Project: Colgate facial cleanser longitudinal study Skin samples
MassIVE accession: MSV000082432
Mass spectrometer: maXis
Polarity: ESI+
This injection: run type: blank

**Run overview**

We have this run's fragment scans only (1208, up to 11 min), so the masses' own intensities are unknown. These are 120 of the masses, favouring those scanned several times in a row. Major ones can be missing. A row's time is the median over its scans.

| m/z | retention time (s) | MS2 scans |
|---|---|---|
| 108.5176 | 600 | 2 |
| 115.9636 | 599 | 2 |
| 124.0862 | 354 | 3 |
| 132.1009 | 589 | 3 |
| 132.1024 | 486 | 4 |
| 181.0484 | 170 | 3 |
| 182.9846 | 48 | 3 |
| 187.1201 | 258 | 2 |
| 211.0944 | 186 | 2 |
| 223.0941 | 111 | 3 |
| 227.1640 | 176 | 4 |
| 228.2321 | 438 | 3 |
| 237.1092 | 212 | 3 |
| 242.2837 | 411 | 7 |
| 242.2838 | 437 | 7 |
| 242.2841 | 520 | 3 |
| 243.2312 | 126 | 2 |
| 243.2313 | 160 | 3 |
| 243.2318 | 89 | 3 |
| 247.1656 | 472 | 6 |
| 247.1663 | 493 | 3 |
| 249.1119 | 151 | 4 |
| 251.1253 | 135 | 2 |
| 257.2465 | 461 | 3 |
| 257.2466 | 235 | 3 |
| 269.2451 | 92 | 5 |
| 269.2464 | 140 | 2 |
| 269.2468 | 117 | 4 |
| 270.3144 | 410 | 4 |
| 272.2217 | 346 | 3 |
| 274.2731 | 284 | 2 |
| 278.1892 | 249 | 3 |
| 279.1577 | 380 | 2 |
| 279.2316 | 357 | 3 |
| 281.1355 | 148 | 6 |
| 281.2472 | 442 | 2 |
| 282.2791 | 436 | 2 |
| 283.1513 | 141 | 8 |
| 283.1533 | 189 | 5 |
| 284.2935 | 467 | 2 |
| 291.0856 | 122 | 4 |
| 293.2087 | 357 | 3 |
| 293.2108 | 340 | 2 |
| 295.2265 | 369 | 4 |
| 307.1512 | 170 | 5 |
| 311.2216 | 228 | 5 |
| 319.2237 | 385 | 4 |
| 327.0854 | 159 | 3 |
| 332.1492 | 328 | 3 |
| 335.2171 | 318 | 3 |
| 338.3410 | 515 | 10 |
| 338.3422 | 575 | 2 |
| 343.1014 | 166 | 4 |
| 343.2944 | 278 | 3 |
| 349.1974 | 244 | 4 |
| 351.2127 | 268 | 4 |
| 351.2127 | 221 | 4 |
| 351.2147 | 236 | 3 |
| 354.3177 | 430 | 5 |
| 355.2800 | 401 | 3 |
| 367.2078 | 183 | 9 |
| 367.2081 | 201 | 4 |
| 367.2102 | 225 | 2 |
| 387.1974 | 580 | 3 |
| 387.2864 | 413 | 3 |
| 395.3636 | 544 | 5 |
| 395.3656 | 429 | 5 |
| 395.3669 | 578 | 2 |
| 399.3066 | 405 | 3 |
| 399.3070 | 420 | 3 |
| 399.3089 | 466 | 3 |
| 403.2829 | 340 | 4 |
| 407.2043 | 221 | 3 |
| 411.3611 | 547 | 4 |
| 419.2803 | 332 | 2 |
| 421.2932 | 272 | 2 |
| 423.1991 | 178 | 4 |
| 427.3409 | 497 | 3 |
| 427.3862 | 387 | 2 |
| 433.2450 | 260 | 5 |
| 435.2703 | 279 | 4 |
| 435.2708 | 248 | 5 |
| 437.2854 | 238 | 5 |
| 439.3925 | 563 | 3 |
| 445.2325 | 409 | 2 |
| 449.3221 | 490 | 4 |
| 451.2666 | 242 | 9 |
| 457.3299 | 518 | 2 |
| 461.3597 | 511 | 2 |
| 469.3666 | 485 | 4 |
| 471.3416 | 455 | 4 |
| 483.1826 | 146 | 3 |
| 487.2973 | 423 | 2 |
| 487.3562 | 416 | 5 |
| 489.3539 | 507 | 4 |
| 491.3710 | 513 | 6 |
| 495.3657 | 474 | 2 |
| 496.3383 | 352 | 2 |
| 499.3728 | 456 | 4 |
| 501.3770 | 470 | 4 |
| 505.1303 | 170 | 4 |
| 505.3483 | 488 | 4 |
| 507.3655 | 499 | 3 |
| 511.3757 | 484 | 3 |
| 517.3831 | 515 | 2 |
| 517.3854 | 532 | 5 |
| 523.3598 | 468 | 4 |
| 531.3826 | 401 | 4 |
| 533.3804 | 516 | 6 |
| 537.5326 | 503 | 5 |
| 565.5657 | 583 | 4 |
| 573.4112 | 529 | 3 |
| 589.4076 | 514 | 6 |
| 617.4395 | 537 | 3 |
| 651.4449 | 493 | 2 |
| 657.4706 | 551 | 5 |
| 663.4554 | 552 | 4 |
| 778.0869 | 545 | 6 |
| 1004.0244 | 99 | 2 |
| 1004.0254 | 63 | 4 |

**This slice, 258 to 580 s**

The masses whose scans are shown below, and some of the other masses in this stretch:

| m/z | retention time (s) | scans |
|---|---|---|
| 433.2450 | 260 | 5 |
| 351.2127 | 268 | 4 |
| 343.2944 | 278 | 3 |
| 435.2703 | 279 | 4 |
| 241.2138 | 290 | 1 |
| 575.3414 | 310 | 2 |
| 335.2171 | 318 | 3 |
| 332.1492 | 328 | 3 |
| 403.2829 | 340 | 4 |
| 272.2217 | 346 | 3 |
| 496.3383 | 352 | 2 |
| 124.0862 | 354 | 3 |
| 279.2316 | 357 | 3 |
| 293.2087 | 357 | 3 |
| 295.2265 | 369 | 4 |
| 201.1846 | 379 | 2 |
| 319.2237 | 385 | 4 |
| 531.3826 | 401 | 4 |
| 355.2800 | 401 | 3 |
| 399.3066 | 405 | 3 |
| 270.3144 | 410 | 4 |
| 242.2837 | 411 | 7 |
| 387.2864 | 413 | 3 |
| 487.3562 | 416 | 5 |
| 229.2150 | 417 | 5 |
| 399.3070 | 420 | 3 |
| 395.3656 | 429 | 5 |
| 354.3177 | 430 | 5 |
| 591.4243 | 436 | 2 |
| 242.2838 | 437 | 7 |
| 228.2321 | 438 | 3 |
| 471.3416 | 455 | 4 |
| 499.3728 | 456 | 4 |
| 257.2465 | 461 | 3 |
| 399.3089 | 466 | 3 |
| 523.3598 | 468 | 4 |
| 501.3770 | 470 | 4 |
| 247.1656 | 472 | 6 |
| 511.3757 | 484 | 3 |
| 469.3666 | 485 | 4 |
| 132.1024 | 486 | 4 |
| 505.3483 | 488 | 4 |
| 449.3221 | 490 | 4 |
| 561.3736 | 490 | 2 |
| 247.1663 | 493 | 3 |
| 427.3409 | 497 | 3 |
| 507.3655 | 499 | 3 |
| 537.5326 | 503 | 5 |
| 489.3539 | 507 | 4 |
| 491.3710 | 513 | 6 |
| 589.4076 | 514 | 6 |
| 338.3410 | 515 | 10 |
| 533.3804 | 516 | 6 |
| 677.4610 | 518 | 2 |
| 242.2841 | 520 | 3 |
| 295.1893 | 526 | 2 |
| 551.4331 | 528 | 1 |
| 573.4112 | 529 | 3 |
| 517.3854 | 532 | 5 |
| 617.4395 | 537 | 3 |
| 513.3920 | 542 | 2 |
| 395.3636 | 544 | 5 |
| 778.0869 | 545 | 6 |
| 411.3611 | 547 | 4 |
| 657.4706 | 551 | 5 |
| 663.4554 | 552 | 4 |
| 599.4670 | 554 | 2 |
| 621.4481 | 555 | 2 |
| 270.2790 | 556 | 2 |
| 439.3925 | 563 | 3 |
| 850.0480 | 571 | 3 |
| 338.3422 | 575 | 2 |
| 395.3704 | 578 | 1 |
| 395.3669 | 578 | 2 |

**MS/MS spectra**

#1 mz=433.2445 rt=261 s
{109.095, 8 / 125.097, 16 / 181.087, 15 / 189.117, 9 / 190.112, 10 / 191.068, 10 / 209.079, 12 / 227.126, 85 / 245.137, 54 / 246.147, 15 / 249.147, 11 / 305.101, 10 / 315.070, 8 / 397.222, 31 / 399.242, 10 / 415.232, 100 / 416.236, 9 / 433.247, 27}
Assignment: Tentative composition C21H37O9+.
Fragment ions: 125.097 C8H13O+ | 181.087 C10H13O3+ | 209.079 C11H13O4+ | 227.126 C12H19O4+ | 245.137 C12H21O5+ | 397.222 C21H33O7+ loss of 2 H2O | 415.232 C21H35O8+ loss of H2O | 433.247 C21H37O9+ (precursor)

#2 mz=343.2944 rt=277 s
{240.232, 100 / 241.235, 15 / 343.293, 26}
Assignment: Composition C19H39N2O3+; not identified further. Class: Carboxylic acids and derivatives.
Fragment ions: 240.232 C15H30NO+ | 343.293 C19H39N2O3+ (precursor)

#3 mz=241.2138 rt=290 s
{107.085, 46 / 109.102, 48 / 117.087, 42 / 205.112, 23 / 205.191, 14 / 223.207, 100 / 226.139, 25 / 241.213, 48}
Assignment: Tentative composition C15H29O2+.
Fragment ions: 107.085 C8H11+ | 109.102 C8H13+ | 223.207 C15H27O+ loss of H2O

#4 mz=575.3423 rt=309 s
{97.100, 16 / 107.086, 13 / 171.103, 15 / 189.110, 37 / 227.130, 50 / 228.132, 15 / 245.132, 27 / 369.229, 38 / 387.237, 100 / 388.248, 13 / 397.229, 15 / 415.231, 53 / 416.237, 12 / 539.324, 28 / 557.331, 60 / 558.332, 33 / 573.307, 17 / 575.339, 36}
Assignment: Likely formula C29H50O11 ([M+H]+, ion C29H51O11+). Class: Glycerolipids.
Fragment ions: 97.100 C7H13+ | 107.086 C8H11+ | 245.132 C19H17+ | 369.229 C20H33O6+ | 387.237 C20H35O7+ | 415.231 C21H35O8+ | 539.324 C29H47O9+ loss of 2 H2O | 557.331 C29H49O10+ loss of H2O | 575.339 C29H51O11+ (precursor)

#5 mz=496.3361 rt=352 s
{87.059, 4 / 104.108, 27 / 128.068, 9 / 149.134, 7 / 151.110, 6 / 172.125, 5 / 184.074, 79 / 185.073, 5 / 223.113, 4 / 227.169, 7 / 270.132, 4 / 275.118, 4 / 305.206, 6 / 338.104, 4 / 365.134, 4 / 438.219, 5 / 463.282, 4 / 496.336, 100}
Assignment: Lipid: LPC 16:0 (C24H50NO7P, [M+H]+).
Fragment ions: 104.108 C5H14NO+ | 151.110 C10H15O+ | 223.113 C16H15O+ | 496.336 C24H51NO7P+ (precursor)

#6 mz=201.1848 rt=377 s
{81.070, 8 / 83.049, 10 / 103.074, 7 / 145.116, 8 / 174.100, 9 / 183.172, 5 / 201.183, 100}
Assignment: Likely formula C12H24O2 ([M+H]+, ion C12H25O2+).
Fragment ions: 81.070 C6H9+ | 83.049 C5H7O+ | 103.074 C5H11O2+ loss of C7H14 | 201.183 C12H25O2+ (precursor)

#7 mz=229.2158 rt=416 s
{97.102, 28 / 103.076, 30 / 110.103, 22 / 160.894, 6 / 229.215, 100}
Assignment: Composition C14H29O2+; not identified further.
Fragment ions: 97.102 C7H13+ | 103.076 C5H11O2+ | 229.215 C14H29O2+ (precursor)

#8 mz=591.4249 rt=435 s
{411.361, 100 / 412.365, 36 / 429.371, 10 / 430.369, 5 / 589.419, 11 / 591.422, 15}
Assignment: Likely formula C35H58O7 ([M+H]+, ion C35H59O7+).
Candidates for C35H58O7 [M+H]+, with the chance of each: 0.47 CCC(CCC(C)C1CCC2C3C(=O)C=C4CC(OC5OC(CO)C(O)C(O)C5O)CCC4(C)C3CCC12C)C(C)C | 0.53 not listed
Fragment ions: 411.361 C29H47O+ | 429.371 C29H49O2+

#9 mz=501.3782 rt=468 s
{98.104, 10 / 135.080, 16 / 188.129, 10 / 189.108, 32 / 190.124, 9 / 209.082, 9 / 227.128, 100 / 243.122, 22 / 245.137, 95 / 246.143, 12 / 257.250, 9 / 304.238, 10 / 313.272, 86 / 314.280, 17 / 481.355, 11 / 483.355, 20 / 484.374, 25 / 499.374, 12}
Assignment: Composition C28H53O7+; not identified further. This ion alone may not settle the call.
Fragment ions: 135.080 C9H11O+ | 209.082 C11H13O4+ | 227.128 C12H19O4+ | 243.122 C12H19O5+ | 245.137 C12H21O5+ | 313.272 C19H37O3+

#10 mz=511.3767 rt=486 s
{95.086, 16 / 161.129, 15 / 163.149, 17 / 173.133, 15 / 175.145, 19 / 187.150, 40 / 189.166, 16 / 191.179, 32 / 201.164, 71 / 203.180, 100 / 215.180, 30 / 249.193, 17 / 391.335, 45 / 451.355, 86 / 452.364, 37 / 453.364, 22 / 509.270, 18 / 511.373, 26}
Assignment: Composition C33H51O4+; not identified further. Class: Prenol lipids.
Fragment ions: 95.086 C7H11+ | 163.149 C12H19+ | 173.133 C13H17+ | 191.179 C14H23+ | 201.164 C15H21+ | 203.180 C15H23+ | 215.180 C16H23+ | 391.335 C29H43+ | 451.355 C31H47O2+ loss of C2H4O2 | 511.373 C33H51O4+ (precursor)

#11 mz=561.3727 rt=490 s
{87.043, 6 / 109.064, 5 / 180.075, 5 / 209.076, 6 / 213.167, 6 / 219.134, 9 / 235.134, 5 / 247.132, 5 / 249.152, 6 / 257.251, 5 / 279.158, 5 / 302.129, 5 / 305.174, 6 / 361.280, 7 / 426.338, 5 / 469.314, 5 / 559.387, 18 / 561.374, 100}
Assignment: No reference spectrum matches. Formula: undetermined. Fragments with one fitting formula: 87.043 C4H7O2+.

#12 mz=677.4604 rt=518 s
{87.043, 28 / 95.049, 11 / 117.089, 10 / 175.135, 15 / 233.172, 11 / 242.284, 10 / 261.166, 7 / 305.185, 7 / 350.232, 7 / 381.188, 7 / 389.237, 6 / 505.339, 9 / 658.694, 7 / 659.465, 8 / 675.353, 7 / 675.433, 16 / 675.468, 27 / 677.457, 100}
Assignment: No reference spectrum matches. Formula: undetermined. Fragments with one fitting formula: 87.043 C4H7O2+.

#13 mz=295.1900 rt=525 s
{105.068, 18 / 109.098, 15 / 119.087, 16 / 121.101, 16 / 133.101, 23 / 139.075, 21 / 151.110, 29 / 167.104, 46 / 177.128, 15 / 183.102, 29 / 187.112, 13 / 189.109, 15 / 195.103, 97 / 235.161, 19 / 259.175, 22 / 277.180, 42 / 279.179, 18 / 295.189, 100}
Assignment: Composition C17H27O4+; not identified further.
Fragment ions: 121.101 C9H13+ | 133.101 C10H13+ | 139.075 C8H11O2+ | 151.110 C10H15O+ | 177.128 C12H17O+ | 183.102 C10H15O3+ | 195.103 C11H15O3+ | 277.180 C17H25O3+ loss of H2O | 295.189 C17H27O4+ (precursor)

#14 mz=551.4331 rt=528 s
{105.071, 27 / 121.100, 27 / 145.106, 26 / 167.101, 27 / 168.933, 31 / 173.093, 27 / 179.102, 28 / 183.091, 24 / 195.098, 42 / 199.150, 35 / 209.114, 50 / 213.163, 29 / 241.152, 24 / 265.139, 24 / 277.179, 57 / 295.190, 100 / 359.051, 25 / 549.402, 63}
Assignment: Tentative composition C33H59O6+. This ion alone may not settle the call. Some main peaks are unassigned, so the spectrum may be mixed.

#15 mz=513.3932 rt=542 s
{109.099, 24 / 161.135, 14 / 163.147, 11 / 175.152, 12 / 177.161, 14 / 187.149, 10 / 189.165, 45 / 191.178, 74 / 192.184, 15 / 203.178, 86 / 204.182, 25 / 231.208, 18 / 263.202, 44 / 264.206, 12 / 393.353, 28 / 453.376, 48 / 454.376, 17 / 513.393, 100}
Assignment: Composition C33H53O4+; not identified further. Class: Prenol lipids.
Fragment ions: 163.147 C12H19+ | 187.149 C14H19+ | 189.165 C14H21+ | 191.178 C14H23+ | 203.178 C15H23+ | 263.202 C17H27O2+ | 393.353 C29H45+ | 513.393 C33H53O4+ (precursor)

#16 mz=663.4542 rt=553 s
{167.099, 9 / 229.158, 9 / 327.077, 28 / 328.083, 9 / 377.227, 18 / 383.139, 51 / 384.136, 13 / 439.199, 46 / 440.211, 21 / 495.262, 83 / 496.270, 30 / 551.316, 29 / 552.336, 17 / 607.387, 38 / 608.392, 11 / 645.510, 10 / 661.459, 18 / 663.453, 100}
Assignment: Likely Tris(2,4-di-tert-butylphenyl)phosphate, CC(C)(C)c1ccc(OP(=O)(Oc2ccc(C(C)(C)C)cc2C(C)(C)C)Oc2ccc(C(C)(C)C)cc2C(C)(C)C)c(C(C)(C)C)c1 or a close isomer (C42H63O4P, [M+H]+).
Candidates for C42H63O4P [M+H]+, with the chance of each: 0.50 Tris(2,4-di-tert-butylphenyl)phosphate, CC(C)(C)c1ccc(OP(=O)(Oc2ccc(C(C)(C)C)cc2C(C)(C)C)Oc2ccc(C(C)(C)C)cc2C(C)(C)C)c(C(C)(C)C)c1 | 0.50 not listed
Fragment ions: 229.158 C16H21O+ | 327.077 C18H16O4P+ | 383.139 C22H24O4P+ | 439.199 C26H32O4P+ | 495.262 C30H40O4P+ | 607.387 C38H56O4P+ loss of C4H8 | 663.453 C42H64O4P+ (precursor)

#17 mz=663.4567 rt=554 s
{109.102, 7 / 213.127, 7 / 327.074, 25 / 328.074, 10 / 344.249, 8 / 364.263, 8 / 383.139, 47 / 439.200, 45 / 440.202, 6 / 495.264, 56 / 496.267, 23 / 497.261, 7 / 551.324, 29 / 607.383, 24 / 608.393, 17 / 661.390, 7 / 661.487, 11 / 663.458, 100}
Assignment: Tentative composition C42H64O4P+.
Candidates for C42H63O4P [M+H]+, with the chance of each: 0.16 Tris(2,4-di-tert-butylphenyl)phosphate, CC(C)(C)c1ccc(OP(=O)(Oc2ccc(C(C)(C)C)cc2C(C)(C)C)Oc2ccc(C(C)(C)C)cc2C(C)(C)C)c(C(C)(C)C)c1 | 0.84 not listed
Fragment ions: 109.102 C8H13+ | 213.127 C15H17O+ | 383.139 C22H24O4P+ | 439.200 C26H32O4P+ | 495.264 C30H40O4P+ | 551.324 C34H48O4P+ | 663.458 C42H64O4P+ (precursor)

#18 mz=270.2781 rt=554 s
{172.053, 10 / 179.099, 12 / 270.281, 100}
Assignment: Tentative composition C17H36NO+. This scan alone may not settle the call.

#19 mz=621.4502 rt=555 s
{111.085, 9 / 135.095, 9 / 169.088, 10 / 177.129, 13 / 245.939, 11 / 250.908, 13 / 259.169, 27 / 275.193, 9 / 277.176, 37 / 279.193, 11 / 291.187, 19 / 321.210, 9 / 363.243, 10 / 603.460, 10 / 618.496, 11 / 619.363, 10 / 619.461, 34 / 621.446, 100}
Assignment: Tentative composition C38H62NaO5+. This ion alone may not settle the call.

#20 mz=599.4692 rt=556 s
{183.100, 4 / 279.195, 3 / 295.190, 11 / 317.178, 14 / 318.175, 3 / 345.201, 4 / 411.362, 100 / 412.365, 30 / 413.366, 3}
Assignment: Likely formula C38H62O5 ([M+H]+, ion C38H63O5+).
Candidates for C38H62O5 [M+H]+, with the chance of each: 0.15 CCC(CCC(C)C1CCC2C3C(=O)C=C4CC(OC(=O)CCCCCCCC(=O)O)CCC4(C)C3CCC12C)C(C)C (in silico) | 0.85 not listed
Fragment ions: 295.190 C17H27O4+ | 411.362 C29H47O+

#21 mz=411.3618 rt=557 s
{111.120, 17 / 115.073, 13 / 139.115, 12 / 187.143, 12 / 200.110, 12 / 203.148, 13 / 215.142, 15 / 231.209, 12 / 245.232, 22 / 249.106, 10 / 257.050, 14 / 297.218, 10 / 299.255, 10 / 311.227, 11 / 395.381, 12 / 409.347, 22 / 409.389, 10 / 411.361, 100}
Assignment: Tentative composition C29H47O+. This scan alone may not settle the call.

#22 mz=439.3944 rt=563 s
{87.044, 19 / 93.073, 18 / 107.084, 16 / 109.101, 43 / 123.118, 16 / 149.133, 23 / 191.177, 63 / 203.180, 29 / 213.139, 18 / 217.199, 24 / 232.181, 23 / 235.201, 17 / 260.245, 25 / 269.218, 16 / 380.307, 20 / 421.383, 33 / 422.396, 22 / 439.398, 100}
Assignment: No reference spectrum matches. Formula: undetermined. Losses from the precursor: H2O to 421.383. Fragments with one fitting formula: 149.133 C11H17+, 123.118 C9H15+, 109.101 C8H13+, 87.044 C4H7O2+.

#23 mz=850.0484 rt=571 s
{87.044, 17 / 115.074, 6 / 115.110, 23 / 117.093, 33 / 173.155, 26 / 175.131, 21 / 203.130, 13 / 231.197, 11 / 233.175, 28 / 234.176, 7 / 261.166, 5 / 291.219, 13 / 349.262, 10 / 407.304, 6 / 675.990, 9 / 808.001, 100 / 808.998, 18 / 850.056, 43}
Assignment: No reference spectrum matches. Formula: undetermined. Losses from the precursor: C3H6 to 808.001. Fragments with one fitting formula: 87.044 C4H7O2+.

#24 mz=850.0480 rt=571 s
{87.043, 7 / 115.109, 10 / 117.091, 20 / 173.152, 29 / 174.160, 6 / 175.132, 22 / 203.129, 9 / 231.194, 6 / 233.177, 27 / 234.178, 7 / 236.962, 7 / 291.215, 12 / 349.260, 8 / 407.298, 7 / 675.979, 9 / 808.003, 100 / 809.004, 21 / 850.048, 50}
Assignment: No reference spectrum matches. Formula: undetermined. Losses from the precursor: C3H6 to 808.003. Fragments with one fitting formula: 174.160 C8H20N3O+, 87.043 C4H7O2+.

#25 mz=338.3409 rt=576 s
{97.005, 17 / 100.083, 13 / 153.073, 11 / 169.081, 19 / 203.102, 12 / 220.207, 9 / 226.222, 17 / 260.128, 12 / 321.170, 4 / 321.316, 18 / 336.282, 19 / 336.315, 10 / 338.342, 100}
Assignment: Tentative composition C22H44NO+. This scan alone may not settle the call.

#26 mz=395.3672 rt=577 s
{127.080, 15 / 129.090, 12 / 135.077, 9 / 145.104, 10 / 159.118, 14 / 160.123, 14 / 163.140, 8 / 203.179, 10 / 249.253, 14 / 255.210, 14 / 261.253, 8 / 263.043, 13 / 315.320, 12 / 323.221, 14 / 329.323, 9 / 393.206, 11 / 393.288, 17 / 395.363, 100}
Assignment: Tentative composition C29H47+. This scan alone may not settle the call.

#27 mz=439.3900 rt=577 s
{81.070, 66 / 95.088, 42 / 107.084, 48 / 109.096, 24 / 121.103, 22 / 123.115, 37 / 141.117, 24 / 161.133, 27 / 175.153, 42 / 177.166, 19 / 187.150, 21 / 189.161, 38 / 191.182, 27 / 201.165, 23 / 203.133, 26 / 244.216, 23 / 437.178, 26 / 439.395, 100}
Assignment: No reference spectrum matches. Formula: undetermined. Fragments with one fitting formula: 161.133 C12H17+, 81.070 C6H9+.

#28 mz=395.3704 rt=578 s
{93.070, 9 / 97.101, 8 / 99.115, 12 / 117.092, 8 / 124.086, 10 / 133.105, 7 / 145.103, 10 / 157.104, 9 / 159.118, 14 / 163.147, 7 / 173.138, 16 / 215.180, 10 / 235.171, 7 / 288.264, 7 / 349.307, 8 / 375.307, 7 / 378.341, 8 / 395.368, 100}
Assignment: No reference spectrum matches. Formula: undetermined. Fragments with one fitting formula: 117.092 C6H13O2+, 99.115 C7H15+, 97.101 C7H13+, 93.070 C7H9+.

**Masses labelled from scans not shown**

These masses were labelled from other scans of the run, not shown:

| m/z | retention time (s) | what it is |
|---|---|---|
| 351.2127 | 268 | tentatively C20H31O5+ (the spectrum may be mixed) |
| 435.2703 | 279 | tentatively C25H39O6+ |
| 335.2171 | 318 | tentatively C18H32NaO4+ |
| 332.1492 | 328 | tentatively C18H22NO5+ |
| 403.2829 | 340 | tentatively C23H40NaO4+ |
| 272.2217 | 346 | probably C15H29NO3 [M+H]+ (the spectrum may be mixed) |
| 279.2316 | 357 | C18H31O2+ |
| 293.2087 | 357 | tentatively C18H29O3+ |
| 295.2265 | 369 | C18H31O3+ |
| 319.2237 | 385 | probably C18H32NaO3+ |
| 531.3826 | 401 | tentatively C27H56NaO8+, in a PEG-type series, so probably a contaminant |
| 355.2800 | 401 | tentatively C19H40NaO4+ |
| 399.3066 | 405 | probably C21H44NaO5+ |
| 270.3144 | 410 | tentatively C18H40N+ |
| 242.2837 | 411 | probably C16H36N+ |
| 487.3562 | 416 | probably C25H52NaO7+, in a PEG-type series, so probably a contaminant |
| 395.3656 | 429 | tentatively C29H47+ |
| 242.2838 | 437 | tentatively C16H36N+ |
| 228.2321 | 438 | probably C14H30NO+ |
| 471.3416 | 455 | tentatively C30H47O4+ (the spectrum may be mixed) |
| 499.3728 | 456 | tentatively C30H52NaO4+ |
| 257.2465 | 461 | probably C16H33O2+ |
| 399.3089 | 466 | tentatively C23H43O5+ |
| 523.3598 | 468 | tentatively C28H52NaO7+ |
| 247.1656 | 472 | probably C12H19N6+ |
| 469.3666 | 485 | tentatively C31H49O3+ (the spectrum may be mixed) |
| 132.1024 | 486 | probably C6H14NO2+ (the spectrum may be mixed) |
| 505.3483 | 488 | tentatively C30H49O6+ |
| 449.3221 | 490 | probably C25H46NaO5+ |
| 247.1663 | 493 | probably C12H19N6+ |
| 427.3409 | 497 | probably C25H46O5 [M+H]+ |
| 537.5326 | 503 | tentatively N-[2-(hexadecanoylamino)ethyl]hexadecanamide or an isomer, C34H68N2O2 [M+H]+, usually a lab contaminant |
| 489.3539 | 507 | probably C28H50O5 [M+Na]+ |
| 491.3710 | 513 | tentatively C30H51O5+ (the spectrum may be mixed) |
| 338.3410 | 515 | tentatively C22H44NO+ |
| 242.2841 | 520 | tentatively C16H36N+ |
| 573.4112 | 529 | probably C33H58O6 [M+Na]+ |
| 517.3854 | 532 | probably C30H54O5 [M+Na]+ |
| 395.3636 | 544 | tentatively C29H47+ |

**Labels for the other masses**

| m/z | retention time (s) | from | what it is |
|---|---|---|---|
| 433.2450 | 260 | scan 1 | tentatively C21H37O9+ |
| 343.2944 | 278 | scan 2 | C19H39N2O3+ |
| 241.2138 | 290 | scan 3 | tentatively C15H29O2+ |
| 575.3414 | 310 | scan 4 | probably C29H50O11 [M+H]+ |
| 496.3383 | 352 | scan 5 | LPC 16:0, C24H50NO7P [M+H]+ |
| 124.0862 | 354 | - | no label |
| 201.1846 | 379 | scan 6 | probably C12H24O2 [M+H]+ |
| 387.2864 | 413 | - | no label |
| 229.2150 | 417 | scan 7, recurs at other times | C14H29O2+ (perhaps background, or a peak's tail) |
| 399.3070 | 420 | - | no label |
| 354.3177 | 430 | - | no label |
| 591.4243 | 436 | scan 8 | probably C35H58O7 [M+H]+ |
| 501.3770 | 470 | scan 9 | probably C28H53O7+ |
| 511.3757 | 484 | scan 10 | C33H51O4+ |
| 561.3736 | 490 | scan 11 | no label |
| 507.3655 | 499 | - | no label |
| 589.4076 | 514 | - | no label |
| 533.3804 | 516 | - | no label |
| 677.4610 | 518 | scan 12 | no label |
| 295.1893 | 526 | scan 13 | C17H27O4+ |
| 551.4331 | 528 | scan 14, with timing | probably [M+H]+ of the molecule that gives 573.4112 (C33H58O6) |
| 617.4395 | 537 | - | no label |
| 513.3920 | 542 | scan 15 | C33H53O4+ |
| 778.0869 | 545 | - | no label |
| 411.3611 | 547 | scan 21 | tentatively C29H47O+ |
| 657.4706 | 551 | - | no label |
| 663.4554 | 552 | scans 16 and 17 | likely Tris(2,4-di-tert-butylphenyl)phosphate or an isomer, C42H63O4P [M+H]+, usually a lab contaminant |
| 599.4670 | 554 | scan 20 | probably C38H62O5 [M+H]+ |
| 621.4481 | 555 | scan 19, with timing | probably [M+Na]+ of the molecule that gives 599.4670 (C38H62O5) |
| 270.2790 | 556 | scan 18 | tentatively C17H36NO+ |
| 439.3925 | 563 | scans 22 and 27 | no label |
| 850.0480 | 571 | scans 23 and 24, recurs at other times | no label (perhaps background, or a peak's tail) |
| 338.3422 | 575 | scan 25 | tentatively C22H44NO+ |
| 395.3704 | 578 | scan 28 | no label |
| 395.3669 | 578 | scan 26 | tentatively C29H47+ |

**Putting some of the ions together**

- At 529 s, 2 masses probably come from one molecule, C33H58O6: 573.4112 [M+Na]+ and 551.4331 [M+H]+.
- At 554 s, 2 masses probably come from one molecule, C38H62O5: 599.4670 [M+H]+ and 621.4481 [M+Na]+.